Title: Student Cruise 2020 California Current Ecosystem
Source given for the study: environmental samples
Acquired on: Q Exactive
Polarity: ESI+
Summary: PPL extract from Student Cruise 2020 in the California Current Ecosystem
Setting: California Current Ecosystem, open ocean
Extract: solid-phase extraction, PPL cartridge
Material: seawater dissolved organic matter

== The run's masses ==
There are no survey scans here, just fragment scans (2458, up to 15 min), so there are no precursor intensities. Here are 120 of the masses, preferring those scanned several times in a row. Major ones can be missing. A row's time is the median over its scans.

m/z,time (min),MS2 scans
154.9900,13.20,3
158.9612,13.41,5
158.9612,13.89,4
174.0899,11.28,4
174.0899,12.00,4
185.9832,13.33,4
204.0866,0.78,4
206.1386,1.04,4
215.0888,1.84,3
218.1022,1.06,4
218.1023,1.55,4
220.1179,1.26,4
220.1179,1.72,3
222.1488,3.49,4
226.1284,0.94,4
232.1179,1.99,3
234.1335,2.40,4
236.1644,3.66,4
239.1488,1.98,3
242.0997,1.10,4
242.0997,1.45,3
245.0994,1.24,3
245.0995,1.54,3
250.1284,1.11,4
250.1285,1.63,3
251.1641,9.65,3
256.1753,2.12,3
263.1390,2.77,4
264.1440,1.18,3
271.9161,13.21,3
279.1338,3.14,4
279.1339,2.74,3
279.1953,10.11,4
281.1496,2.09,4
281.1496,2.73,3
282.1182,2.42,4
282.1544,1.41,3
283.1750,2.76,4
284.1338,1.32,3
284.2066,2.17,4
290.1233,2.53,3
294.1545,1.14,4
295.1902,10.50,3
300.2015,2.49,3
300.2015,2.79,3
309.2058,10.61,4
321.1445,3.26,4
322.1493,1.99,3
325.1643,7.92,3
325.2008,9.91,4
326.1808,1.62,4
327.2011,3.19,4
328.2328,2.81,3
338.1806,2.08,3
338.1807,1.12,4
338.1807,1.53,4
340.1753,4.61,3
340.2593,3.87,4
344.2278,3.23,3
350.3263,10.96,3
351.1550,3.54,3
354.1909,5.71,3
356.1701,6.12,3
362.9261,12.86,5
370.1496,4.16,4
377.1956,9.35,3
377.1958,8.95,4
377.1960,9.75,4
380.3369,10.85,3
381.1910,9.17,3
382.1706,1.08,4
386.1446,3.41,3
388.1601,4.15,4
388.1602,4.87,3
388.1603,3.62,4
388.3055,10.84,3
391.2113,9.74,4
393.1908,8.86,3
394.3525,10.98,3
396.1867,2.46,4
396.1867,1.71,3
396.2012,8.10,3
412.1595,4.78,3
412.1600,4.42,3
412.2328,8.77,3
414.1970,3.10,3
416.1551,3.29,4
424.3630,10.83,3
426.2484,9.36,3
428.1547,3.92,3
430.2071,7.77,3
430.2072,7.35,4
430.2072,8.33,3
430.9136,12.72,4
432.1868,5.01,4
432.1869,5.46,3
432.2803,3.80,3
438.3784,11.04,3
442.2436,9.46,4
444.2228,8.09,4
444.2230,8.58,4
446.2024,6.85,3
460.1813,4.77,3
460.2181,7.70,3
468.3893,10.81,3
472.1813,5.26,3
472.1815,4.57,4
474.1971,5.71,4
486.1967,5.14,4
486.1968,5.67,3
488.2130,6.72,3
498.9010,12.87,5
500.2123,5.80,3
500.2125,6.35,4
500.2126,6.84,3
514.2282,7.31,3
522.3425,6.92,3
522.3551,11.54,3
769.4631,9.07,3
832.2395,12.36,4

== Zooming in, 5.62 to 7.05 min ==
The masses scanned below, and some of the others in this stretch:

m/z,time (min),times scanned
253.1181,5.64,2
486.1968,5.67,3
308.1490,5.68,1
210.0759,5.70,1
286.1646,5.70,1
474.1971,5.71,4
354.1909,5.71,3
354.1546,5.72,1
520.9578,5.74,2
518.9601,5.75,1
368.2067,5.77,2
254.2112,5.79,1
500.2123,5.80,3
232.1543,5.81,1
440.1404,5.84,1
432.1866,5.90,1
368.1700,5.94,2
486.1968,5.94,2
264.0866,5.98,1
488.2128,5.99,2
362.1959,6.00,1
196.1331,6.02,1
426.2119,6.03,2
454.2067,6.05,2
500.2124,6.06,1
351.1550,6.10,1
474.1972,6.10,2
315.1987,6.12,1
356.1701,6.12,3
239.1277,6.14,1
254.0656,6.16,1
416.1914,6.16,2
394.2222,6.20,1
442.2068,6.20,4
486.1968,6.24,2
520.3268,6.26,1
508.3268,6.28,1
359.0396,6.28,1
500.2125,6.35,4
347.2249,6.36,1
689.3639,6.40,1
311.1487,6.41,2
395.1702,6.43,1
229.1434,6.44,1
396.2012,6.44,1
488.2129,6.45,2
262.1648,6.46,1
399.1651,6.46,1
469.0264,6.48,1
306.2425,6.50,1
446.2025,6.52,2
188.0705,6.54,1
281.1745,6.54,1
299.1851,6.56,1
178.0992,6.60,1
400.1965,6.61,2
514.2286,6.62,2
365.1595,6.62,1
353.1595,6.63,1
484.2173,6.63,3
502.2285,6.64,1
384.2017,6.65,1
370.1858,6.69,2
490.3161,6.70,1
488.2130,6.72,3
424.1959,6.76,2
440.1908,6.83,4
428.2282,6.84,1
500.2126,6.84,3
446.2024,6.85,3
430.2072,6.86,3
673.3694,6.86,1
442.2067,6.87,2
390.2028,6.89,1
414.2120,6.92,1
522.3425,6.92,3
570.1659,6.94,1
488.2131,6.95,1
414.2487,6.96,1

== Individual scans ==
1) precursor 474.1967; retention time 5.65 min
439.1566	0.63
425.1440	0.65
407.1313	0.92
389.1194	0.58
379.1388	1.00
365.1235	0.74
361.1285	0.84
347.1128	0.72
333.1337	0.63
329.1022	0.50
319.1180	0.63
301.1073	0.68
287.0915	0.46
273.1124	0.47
Ion C21H32NO11+, likely [M+NH4]+ of C21H28O11; structure open. (p = 0.91).
Peaks: m/z 329.1022 C18H17O6+; m/z 333.1337 C18H21O6+; m/z 347.1128 C18H19O7+; m/z 361.1285 C19H21O7+; m/z 365.1235 C18H21O8+; m/z 379.1388 C19H23O8+

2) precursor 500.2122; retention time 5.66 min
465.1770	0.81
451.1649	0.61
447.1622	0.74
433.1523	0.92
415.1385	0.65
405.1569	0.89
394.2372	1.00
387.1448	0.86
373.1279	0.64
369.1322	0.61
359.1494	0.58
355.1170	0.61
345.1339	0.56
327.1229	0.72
Ion C23H34NO11+, likely [M+NH4]+ of C23H30O11; structure open. (p = 0.97).
Ranked candidates for C23H30O11 [M+NH4]+: COC(=O)C12OCC34C(CC5C(C)CC(=O)C(O)C5(C)C3C(O)C1O)OC(=O)C(OC(C)=O)C24 0.09; C=C(C)C1CC2OC(=O)C(OC(C)=O)C3C4(C(=O)OC)OCC23C(C(O)C4O)C1(C)CC(=O)O 0.04; something else 0.87
Peaks: m/z 359.1494 C20H23O6+; m/z 387.1448 C21H23O7+; m/z 405.1569 C21H25O8+; m/z 415.1385 C22H23O8+; m/z 465.1770 C23H29O10+ (H2O + NH3 lost)

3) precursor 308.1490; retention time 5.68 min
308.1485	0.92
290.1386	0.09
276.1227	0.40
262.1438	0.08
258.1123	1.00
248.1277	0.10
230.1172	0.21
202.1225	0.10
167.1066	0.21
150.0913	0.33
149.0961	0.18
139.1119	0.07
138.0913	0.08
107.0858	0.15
The ion is C16H22NO5+. (p = 1.00).
Peaks: m/z 107.0858 C8H11+; m/z 138.0913 C8H12NO+; m/z 139.1119 C9H15O+; m/z 149.0961 C10H13O+; m/z 150.0913 C9H12NO+; m/z 167.1066 C10H15O2+; m/z 202.1225 C13H16NO+; m/z 230.1172 C14H16NO2+ (C2H6O3 lost); m/z 258.1123 C15H16NO3+; m/z 262.1438 C15H20NO3+ (CH2O2 lost); m/z 290.1386 C16H20NO4+ (H2O lost); m/z 308.1485 precursor

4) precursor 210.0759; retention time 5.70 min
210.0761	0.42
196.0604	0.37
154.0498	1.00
The ion is C10H12NO4+. (p = 1.00).
Peaks: m/z 154.0498 C7H8NO3+ (C3H4O lost); m/z 196.0604 C9H10NO4+ (CH2 lost); m/z 210.0761 precursor

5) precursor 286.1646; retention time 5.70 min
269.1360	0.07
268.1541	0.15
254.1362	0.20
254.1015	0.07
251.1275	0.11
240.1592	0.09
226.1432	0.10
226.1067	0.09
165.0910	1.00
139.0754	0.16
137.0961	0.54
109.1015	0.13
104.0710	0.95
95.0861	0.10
The ion is C14H24NO5+. (p = 0.99).
Peaks: m/z 95.0861 C7H11+; m/z 104.0710 C4H10NO2+; m/z 109.1015 C8H13+; m/z 137.0961 C9H13O+; m/z 139.0754 C8H11O2+; m/z 165.0910 C10H13O2+; m/z 240.1592 C13H22NO3+ (CH2O2 lost)

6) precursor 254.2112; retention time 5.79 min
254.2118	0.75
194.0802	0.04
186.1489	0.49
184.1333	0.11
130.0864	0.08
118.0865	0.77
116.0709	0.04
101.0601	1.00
The ion is C15H28NO2+. (p = 1.00).
Peaks: m/z 101.0601 C5H9O2+; m/z 116.0709 C5H10NO2+; m/z 118.0865 C5H12NO2+; m/z 130.0864 C6H12NO2+; m/z 184.1333 C10H18NO2+ (C5H10 lost); m/z 186.1489 C10H20NO2+ (C5H8 lost); m/z 254.2118 precursor

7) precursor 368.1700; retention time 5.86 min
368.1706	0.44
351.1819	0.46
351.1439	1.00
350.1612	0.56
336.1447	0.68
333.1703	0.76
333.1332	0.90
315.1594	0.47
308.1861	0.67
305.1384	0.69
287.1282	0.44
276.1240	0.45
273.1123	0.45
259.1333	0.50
The ion is C18H26NO7+. Another ion of the same compound would help confirm this. (p = 0.97).
Peaks: m/z 259.1333 C16H19O3+; m/z 273.1123 C16H17O4+; m/z 276.1240 C15H18NO4+ (C3H8O3 lost); m/z 287.1282 C17H19O4+; m/z 305.1384 C17H21O5+ (CH5NO2 lost); m/z 333.1332 C18H21O6+ (H2O + NH3 lost); m/z 336.1447 C17H22NO6+ (CH4O lost); m/z 350.1612 C18H24NO6+ (H2O lost); m/z 351.1439 C18H23O7+ (NH3 lost); m/z 368.1706 precursor

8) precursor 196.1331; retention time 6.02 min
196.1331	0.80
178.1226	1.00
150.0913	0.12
The ion is C11H18NO2+. (p = 1.00).
Peaks: m/z 150.0913 C9H12NO+ (C2H6O lost); m/z 178.1226 C11H16NO+ (H2O lost); m/z 196.1331 precursor

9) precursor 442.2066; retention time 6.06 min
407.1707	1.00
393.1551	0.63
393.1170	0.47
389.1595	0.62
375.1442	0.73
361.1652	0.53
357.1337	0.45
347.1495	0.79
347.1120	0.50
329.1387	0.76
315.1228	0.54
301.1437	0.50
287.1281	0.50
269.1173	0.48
Ion C21H32NO9+, likely [M+NH4]+ of C21H28O9; structure open. (p = 0.99).
Peaks: m/z 301.1437 C18H21O4+; m/z 315.1228 C18H19O5+; m/z 329.1387 C19H21O5+; m/z 347.1495 C19H23O6+; m/z 357.1337 C20H21O6+; m/z 361.1652 C20H25O6+; m/z 375.1442 C20H23O7+; m/z 389.1595 C21H25O7+ (2 H2O + NH3 lost); m/z 393.1551 C20H25O8+; m/z 407.1707 C21H27O8+ (H2O + NH3 lost)

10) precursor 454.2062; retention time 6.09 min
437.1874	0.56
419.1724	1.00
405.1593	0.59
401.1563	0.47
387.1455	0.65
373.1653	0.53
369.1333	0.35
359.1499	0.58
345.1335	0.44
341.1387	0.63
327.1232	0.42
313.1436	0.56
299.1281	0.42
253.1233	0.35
Ion C22H32NO9+, likely [M+NH4]+ of C22H28O9; structure open. (p = 0.96).
Peaks: m/z 313.1436 C19H21O4+; m/z 327.1232 C19H19O5+; m/z 341.1387 C20H21O5+; m/z 345.1335 C19H21O6+; m/z 359.1499 C20H23O6+; m/z 369.1333 C21H21O6+; m/z 373.1653 C21H25O6+; m/z 387.1455 C21H23O7+; m/z 419.1724 C22H27O8+ (H2O + NH3 lost)

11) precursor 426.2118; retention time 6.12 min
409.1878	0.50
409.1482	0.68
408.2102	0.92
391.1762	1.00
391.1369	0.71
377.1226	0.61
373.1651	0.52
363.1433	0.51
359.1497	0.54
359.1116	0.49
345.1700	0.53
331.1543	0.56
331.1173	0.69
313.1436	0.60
Ion C21H32NO8+, likely [M+NH4]+ of C21H28O8; structure open. (p = 0.98).
Peaks: m/z 313.1436 C19H21O4+; m/z 331.1543 C19H23O5+; m/z 345.1700 C20H25O5+; m/z 359.1497 C20H23O6+; m/z 373.1651 C21H25O6+ (2 H2O + NH3 lost); m/z 391.1762 C21H27O7+ (H2O + NH3 lost); m/z 409.1878 C21H29O8+ (NH3 lost)

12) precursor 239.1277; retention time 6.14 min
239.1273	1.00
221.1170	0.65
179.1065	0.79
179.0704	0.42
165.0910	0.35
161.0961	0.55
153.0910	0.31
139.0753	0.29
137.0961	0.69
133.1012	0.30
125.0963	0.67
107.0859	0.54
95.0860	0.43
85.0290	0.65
Ion C13H19O4+, likely [M+H]+ of C13H18O4; structure open. (p = 0.96).
Peaks: m/z 85.0290 C4H5O2+; m/z 95.0860 C7H11+; m/z 107.0859 C8H11+; m/z 125.0963 C8H13O+; m/z 133.1012 C10H13+; m/z 137.0961 C9H13O+; m/z 139.0753 C8H11O2+; m/z 153.0910 C9H13O2+ (C4H6O2 lost); m/z 161.0961 C11H13O+ (C2H6O3 lost); m/z 165.0910 C10H13O2+ (C3H6O2 lost); m/z 179.0704 C10H11O3+ (C3H8O lost); m/z 179.1065 C11H15O2+ (C2H4O2 lost); m/z 221.1170 C13H17O3+ (H2O lost); m/z 239.1273 precursor

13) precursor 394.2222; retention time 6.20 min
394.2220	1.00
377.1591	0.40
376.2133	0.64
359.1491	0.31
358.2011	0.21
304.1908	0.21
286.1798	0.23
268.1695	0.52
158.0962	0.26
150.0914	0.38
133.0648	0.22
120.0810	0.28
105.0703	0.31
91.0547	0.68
Ion C21H32NO6+, likely [M+H]+ of C21H31NO6; structure open. (p = 0.86).
Peaks: m/z 91.0547 C7H7+; m/z 105.0703 C8H9+; m/z 120.0810 C8H10N+; m/z 133.0648 C9H9O+; m/z 150.0914 C9H12NO+; m/z 158.0962 C11H12N+; m/z 268.1695 C18H22NO+; m/z 304.1908 C18H26NO3+ (C3H6O3 lost); m/z 358.2011 C21H28NO4+ (2 H2O lost); m/z 376.2133 C21H30NO5+ (H2O lost); m/z 394.2220 precursor

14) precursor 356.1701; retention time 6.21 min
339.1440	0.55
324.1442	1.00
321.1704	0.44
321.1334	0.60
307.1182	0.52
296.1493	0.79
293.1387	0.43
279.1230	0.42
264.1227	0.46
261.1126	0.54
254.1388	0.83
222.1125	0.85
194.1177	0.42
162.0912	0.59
The ion is C17H26NO7+. (p = 1.00).
Peaks: m/z 162.0912 C10H12NO+; m/z 194.1177 C11H16NO2+; m/z 222.1125 C12H16NO3+; m/z 254.1388 C13H20NO4+; m/z 261.1126 C15H17O4+; m/z 279.1230 C15H19O5+ (C2H7NO2 lost); m/z 293.1387 C16H21O5+ (CH5NO2 lost); m/z 296.1493 C15H22NO5+ (C2H4O2 lost); m/z 307.1182 C16H19O6+; m/z 321.1334 C17H21O6+ (H2O + NH3 lost); m/z 324.1442 C16H22NO6+ (CH4O lost); m/z 339.1440 C17H23O7+ (NH3 lost)

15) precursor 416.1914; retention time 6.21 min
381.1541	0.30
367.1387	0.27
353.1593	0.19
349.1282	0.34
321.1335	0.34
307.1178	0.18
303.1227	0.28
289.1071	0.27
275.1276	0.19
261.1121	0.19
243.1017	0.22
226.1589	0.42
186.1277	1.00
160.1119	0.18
The ion is C19H30NO9+. (p = 0.91).
Peaks: m/z 160.1119 C11H14N+; m/z 186.1277 C13H16N+; m/z 226.1589 C16H20N+; m/z 275.1276 C16H19O4+; m/z 289.1071 C16H17O5+; m/z 303.1227 C17H19O5+; m/z 307.1178 C16H19O6+; m/z 321.1335 C17H21O6+; m/z 349.1282 C18H21O7+; m/z 353.1593 C18H25O7+ (CH5NO2 lost); m/z 367.1387 C18H23O8+

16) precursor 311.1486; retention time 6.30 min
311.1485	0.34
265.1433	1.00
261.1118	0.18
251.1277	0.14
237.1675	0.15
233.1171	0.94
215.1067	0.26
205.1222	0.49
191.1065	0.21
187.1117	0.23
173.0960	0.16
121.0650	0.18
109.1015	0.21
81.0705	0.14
Ion C16H23O6+, likely [M+H]+ of C16H22O6; structure open. (p = 0.98).
Peaks: m/z 81.0705 C6H9+; m/z 109.1015 C8H13+; m/z 121.0650 C8H9O+; m/z 173.0960 C12H13O+; m/z 187.1117 C13H15O+; m/z 191.1065 C12H15O2+; m/z 205.1222 C13H17O2+; m/z 215.1067 C14H15O2+; m/z 233.1171 C14H17O3+ (C2H6O3 lost); m/z 251.1277 C14H19O4+ (C2H4O2 lost); m/z 265.1433 C15H21O4+ (CH2O2 lost); m/z 311.1485 precursor

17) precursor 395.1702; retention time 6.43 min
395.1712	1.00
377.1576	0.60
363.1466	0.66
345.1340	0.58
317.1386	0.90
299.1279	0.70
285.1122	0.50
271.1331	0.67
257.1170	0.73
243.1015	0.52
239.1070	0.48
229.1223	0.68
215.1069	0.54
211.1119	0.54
Ion C20H27O8+, likely [M+H]+ of C20H26O8; structure open. (p = 0.97).
Peaks: m/z 211.1119 C15H15O+; m/z 215.1069 C14H15O2+; m/z 229.1223 C15H17O2+; m/z 243.1015 C15H15O3+; m/z 257.1170 C16H17O3+; m/z 271.1331 C17H19O3+; m/z 285.1122 C17H17O4+; m/z 299.1279 C18H19O4+; m/z 317.1386 C18H21O5+ (C2H6O3 lost); m/z 345.1340 C19H21O6+; m/z 395.1712 precursor

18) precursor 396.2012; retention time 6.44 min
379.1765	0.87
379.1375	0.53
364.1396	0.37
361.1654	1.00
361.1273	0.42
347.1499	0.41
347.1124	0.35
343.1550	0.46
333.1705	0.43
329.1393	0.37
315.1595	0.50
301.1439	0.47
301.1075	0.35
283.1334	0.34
The ion is C20H30NO7+. (p = 1.00).
Peaks: m/z 283.1334 C18H19O3+; m/z 301.1075 C17H17O5+; m/z 301.1439 C18H21O4+; m/z 315.1595 C19H23O4+; m/z 329.1393 C19H21O5+; m/z 333.1705 C19H25O5+ (CH5NO2 lost); m/z 343.1550 C20H23O5+ (2 H2O + NH3 lost); m/z 347.1499 C19H23O6+; m/z 361.1654 C20H25O6+ (H2O + NH3 lost); m/z 379.1765 C20H27O7+ (NH3 lost)

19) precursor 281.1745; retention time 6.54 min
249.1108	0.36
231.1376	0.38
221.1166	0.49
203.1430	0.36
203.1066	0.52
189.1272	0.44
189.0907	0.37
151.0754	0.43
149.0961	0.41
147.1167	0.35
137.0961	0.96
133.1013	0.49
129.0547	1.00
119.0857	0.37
The ion is C16H25O4+. (p = 1.00).
Peaks: m/z 119.0857 C9H11+; m/z 129.0547 C6H9O3+; m/z 133.1013 C10H13+; m/z 137.0961 C9H13O+; m/z 147.1167 C11H15+; m/z 149.0961 C10H13O+; m/z 151.0754 C9H11O2+; m/z 189.1272 C13H17O+ (C3H8O3 lost); m/z 203.1066 C13H15O2+; m/z 203.1430 C14H19O+ (C2H6O3 lost)

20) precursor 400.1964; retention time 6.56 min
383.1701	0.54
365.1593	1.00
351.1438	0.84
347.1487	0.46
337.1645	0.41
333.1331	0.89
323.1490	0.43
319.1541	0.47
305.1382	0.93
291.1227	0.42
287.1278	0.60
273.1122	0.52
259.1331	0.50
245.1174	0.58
Ion C19H30NO8+, likely [M+NH4]+ of C19H26O8; structure open. (p = 0.98).
Peaks: m/z 259.1331 C16H19O3+; m/z 273.1122 C16H17O4+; m/z 287.1278 C17H19O4+; m/z 291.1227 C16H19O5+; m/z 305.1382 C17H21O5+; m/z 319.1541 C18H23O5+; m/z 323.1490 C17H23O6+ (C2H7NO2 lost); m/z 333.1331 C18H21O6+; m/z 337.1645 C18H25O6+ (CH5NO2 lost); m/z 351.1438 C18H23O7+; m/z 365.1593 C19H25O7+ (H2O + NH3 lost); m/z 383.1701 C19H27O8+ (NH3 lost)

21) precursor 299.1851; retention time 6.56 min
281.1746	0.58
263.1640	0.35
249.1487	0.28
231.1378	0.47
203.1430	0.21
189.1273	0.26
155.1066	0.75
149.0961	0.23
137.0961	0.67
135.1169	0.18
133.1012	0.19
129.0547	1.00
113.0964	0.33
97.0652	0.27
The ion is C16H27O5+. (p = 1.00).
Peaks: m/z 97.0652 C6H9O+; m/z 113.0964 C7H13O+; m/z 129.0547 C6H9O3+; m/z 133.1012 C10H13+; m/z 135.1169 C10H15+; m/z 137.0961 C9H13O+; m/z 149.0961 C10H13O+; m/z 155.1066 C9H15O2+; m/z 189.1273 C13H17O+; m/z 203.1430 C14H19O+; m/z 231.1378 C15H19O2+; m/z 249.1487 C15H21O3+; m/z 263.1640 C16H23O3+ (2 H2O lost); m/z 281.1746 C16H25O4+ (H2O lost)

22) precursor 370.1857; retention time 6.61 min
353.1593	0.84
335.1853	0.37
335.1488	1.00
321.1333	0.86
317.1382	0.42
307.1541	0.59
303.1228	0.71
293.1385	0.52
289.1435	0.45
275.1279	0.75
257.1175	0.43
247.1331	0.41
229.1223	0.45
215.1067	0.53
The ion is C18H28NO7+. (p = 1.00).
Peaks: m/z 229.1223 C15H17O2+; m/z 247.1331 C15H19O3+; m/z 257.1175 C16H17O3+; m/z 275.1279 C16H19O4+; m/z 289.1435 C17H21O4+; m/z 293.1385 C16H21O5+ (C2H7NO2 lost); m/z 303.1228 C17H19O5+; m/z 307.1541 C17H23O5+ (CH5NO2 lost); m/z 317.1382 C18H21O5+ (2 H2O + NH3 lost); m/z 321.1333 C17H21O6+; m/z 335.1488 C18H23O6+ (H2O + NH3 lost); m/z 353.1593 C18H25O7+ (NH3 lost)

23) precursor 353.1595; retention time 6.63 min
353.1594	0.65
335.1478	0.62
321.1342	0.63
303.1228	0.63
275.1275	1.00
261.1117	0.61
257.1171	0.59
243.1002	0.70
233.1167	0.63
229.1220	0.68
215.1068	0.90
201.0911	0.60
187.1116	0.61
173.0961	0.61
Ion C18H25O7+, likely [M+H]+ of C18H24O7; structure open. (p = 0.89).
Peaks: m/z 173.0961 C12H13O+; m/z 187.1116 C13H15O+; m/z 201.0911 C13H13O2+; m/z 215.1068 C14H15O2+; m/z 229.1220 C15H17O2+; m/z 257.1171 C16H17O3+; m/z 303.1228 C17H19O5+; m/z 321.1342 C17H21O6+ (CH4O lost); m/z 353.1594 precursor

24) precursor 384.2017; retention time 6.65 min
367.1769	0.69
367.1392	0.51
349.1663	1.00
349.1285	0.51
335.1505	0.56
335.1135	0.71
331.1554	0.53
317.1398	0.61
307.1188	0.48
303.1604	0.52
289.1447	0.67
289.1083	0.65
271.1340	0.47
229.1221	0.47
Ion C19H30NO7+, likely [M+NH4]+ of C19H26O7; structure open. (p = 0.94).
Peaks: m/z 271.1340 C17H19O3+; m/z 289.1083 C16H17O5+; m/z 289.1447 C17H21O4+; m/z 303.1604 C18H23O4+; m/z 307.1188 C16H19O6+; m/z 317.1398 C18H21O5+; m/z 331.1554 C19H23O5+ (2 H2O + NH3 lost); m/z 335.1505 C18H23O6+; m/z 349.1663 C19H25O6+ (H2O + NH3 lost); m/z 367.1769 C19H27O7+ (NH3 lost)

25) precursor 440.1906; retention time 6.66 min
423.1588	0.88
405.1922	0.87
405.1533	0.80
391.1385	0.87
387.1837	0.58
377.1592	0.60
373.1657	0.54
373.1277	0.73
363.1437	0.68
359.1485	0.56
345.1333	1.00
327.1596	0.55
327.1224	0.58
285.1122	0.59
The ion is C21H30NO9+. (p = 0.99).
Peaks: m/z 327.1596 C20H23O4+; m/z 345.1333 C19H21O6+; m/z 363.1437 C19H23O7+ (C2H7NO2 lost); m/z 377.1592 C20H25O7+ (CH5NO2 lost); m/z 391.1385 C20H23O8+

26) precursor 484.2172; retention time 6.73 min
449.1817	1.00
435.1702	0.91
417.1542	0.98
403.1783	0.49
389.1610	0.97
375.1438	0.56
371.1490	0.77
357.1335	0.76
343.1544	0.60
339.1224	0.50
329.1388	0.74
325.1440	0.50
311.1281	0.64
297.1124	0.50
Ion C23H34NO10+, likely [M+NH4]+ of C23H30O10; structure open. (p = 0.96).
Peaks: m/z 325.1440 C20H21O4+; m/z 343.1544 C20H23O5+; m/z 357.1335 C20H21O6+; m/z 371.1490 C21H23O6+; m/z 375.1438 C20H23O7+; m/z 389.1610 C21H25O7+; m/z 417.1542 C22H25O8+; m/z 449.1817 C23H29O9+ (H2O + NH3 lost)

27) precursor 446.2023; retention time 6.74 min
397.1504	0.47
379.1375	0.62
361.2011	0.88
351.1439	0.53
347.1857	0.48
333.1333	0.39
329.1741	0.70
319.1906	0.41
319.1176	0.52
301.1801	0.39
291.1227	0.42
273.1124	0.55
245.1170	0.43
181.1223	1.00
Ion C20H32NO10+, likely [M+NH4]+ of C20H28O10; structure open. (p = 0.95).
Peaks: m/z 181.1223 C11H17O2+; m/z 245.1170 C15H17O3+; m/z 301.1801 C19H25O3+; m/z 319.1176 C17H19O6+; m/z 319.1906 C19H27O4+; m/z 333.1333 C18H21O6+; m/z 351.1439 C18H23O7+; m/z 397.1504 C19H25O9+

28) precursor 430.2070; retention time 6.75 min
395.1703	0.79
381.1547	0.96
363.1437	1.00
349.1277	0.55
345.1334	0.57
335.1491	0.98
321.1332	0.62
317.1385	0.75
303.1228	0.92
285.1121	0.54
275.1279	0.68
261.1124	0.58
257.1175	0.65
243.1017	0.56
Ion C20H32NO9+, likely [M+NH4]+ of C20H28O9; structure open. (p = 0.97).
Peaks: m/z 285.1121 C17H17O4+; m/z 303.1228 C17H19O5+; m/z 317.1385 C18H21O5+; m/z 321.1332 C17H21O6+; m/z 335.1491 C18H23O6+; m/z 345.1334 C19H21O6+; m/z 363.1437 C19H23O7+; m/z 381.1547 C19H25O8+; m/z 395.1703 C20H27O8+ (H2O + NH3 lost)

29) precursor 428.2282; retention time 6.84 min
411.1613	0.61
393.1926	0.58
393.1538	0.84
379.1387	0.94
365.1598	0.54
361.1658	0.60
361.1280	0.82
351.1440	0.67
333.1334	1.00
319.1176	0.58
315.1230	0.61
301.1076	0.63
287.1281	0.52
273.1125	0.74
Ion C21H34NO8+, likely [M+NH4]+ of C21H30O8; structure open. (p = 0.94).
Peaks: m/z 315.1230 C18H19O5+; m/z 333.1334 C18H21O6+; m/z 351.1440 C18H23O7+; m/z 361.1658 C20H25O6+; m/z 365.1598 C19H25O7+; m/z 393.1926 C21H29O7+ (H2O + NH3 lost)

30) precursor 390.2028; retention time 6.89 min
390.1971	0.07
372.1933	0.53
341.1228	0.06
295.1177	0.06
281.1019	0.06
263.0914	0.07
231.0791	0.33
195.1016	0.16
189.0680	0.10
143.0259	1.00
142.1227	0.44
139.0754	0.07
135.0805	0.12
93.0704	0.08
Precursor loses H2O to 372.1933. Fragments with one fitting formula: 142.1227 C8H16NO+, 135.0805 C9H11O+, 93.0704 C7H9+.

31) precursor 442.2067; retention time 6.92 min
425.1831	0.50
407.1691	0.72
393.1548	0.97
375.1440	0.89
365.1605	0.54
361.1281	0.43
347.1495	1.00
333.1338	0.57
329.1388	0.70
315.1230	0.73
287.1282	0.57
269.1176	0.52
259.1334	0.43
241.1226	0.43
Ion C21H32NO9+, likely [M+NH4]+ of C21H28O9; structure open. (p = 0.96).
Peaks: m/z 241.1226 C16H17O2+; m/z 259.1334 C16H19O3+; m/z 315.1230 C18H19O5+; m/z 329.1388 C19H21O5+; m/z 333.1338 C18H21O6+; m/z 347.1495 C19H23O6+; m/z 361.1281 C19H21O7+; m/z 365.1605 C19H25O7+ (C2H7NO2 lost); m/z 375.1440 C20H23O7+; m/z 393.1548 C20H25O8+; m/z 425.1831 C21H29O9+ (NH3 lost)

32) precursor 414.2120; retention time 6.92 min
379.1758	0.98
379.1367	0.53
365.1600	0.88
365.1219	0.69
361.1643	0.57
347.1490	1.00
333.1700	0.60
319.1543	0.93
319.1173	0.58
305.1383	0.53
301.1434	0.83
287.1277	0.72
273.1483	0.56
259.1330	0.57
Ion C20H32NO8+, likely [M+NH4]+ of C20H28O8; structure open. (p = 0.98).
Peaks: m/z 287.1277 C17H19O4+; m/z 301.1434 C18H21O4+; m/z 305.1383 C17H21O5+; m/z 319.1543 C18H23O5+; m/z 333.1700 C19H25O5+; m/z 347.1490 C19H23O6+; m/z 365.1600 C19H25O7+; m/z 379.1758 C20H27O7+ (H2O + NH3 lost)

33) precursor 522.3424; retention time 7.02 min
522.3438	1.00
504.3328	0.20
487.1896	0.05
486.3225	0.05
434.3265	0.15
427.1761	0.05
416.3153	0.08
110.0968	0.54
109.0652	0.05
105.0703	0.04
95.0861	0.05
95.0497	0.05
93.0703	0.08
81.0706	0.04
The ion is C29H48NO7+. (p = 0.99).
Peaks: m/z 81.0706 C6H9+; m/z 93.0703 C7H9+; m/z 95.0497 C6H7O+; m/z 95.0861 C7H11+; m/z 105.0703 C8H9+; m/z 109.0652 C7H9O+; m/z 110.0968 C7H12N+; m/z 434.3265 C26H44NO4+ (C3H4O3 lost); m/z 486.3225 C29H44NO5+ (2 H2O lost); m/z 504.3328 C29H46NO6+ (H2O lost); m/z 522.3438 precursor

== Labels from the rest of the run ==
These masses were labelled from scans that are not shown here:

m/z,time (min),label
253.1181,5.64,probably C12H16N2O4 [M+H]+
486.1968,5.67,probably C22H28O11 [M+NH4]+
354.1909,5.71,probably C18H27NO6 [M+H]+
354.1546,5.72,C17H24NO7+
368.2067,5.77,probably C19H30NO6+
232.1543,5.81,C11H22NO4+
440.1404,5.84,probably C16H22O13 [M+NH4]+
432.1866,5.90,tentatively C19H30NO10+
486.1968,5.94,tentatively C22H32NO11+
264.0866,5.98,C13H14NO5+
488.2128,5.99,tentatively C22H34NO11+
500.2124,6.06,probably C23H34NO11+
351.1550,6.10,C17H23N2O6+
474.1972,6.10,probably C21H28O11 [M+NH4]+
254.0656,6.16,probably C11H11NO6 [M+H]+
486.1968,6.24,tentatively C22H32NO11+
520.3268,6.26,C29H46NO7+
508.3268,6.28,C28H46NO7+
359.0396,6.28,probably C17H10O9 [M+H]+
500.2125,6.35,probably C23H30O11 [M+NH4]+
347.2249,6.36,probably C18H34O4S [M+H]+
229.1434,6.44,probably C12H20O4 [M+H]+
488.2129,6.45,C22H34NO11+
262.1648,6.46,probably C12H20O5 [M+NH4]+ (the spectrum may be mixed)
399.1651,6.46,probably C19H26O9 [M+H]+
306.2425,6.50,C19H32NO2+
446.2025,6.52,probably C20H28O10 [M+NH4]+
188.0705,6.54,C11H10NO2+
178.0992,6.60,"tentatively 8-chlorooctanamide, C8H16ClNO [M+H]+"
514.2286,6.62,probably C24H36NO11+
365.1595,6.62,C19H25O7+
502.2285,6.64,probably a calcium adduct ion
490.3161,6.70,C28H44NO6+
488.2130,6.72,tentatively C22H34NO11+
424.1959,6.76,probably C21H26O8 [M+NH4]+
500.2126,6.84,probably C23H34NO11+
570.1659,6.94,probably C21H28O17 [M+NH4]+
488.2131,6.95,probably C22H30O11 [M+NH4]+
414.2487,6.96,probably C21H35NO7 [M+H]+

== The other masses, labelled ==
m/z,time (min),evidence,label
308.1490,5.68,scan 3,C16H22NO5+
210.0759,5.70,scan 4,C10H12NO4+
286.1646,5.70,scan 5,C14H24NO5+
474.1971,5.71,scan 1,probably C21H28O11 [M+NH4]+
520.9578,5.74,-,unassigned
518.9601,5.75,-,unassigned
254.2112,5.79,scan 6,C15H28NO2+
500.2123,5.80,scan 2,probably C23H30O11 [M+NH4]+
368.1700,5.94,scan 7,probably C18H26NO7+
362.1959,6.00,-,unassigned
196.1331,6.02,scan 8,C11H18NO2+
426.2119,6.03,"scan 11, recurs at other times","probably C21H28O8 [M+NH4]+ (perhaps background, or a peak's tail)"
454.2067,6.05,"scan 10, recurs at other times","probably C22H28O9 [M+NH4]+ (perhaps background, or a peak's tail)"
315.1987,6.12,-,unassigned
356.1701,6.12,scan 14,C17H26NO7+
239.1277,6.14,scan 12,probably C13H18O4 [M+H]+
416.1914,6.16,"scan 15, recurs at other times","C19H30NO9+ (perhaps background, or a peak's tail)"
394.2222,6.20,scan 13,probably C21H31NO6 [M+H]+
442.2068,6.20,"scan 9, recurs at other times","probably C21H28O9 [M+NH4]+ (perhaps background, or a peak's tail)"
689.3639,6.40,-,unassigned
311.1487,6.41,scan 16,probably C16H22O6 [M+H]+
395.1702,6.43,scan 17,probably C20H26O8 [M+H]+
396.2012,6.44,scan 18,C20H30NO7+
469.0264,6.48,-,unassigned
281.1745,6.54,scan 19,C16H25O4+
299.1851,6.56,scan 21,C16H27O5+
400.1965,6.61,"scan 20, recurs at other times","probably C19H26O8 [M+NH4]+ (perhaps background, or a peak's tail)"
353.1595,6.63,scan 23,probably C18H24O7 [M+H]+
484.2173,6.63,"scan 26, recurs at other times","probably C23H30O10 [M+NH4]+ (perhaps background, or a peak's tail)"
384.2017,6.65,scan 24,probably C19H26O7 [M+NH4]+
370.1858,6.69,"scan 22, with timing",probably [M+NH4]+ of the molecule that gives 353.1595 (C18H24O7)
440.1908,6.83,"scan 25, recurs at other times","C21H30NO9+ (perhaps background, or a peak's tail)"
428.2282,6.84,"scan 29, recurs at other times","probably C21H30O8 [M+NH4]+ (perhaps background, or a peak's tail)"
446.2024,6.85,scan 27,probably C20H28O10 [M+NH4]+
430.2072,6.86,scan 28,probably C20H28O9 [M+NH4]+
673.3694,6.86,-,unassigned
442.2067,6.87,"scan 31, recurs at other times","probably C21H28O9 [M+NH4]+ (perhaps background, or a peak's tail)"
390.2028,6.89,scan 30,unassigned
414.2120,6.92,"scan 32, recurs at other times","probably C20H28O8 [M+NH4]+ (perhaps background, or a peak's tail)"
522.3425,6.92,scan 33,C29H48NO7+

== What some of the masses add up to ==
- At 6.63 min, 2 masses probably come from one molecule, C18H24O7: 353.1595 [M+H]+ and 370.1858 [M+NH4]+.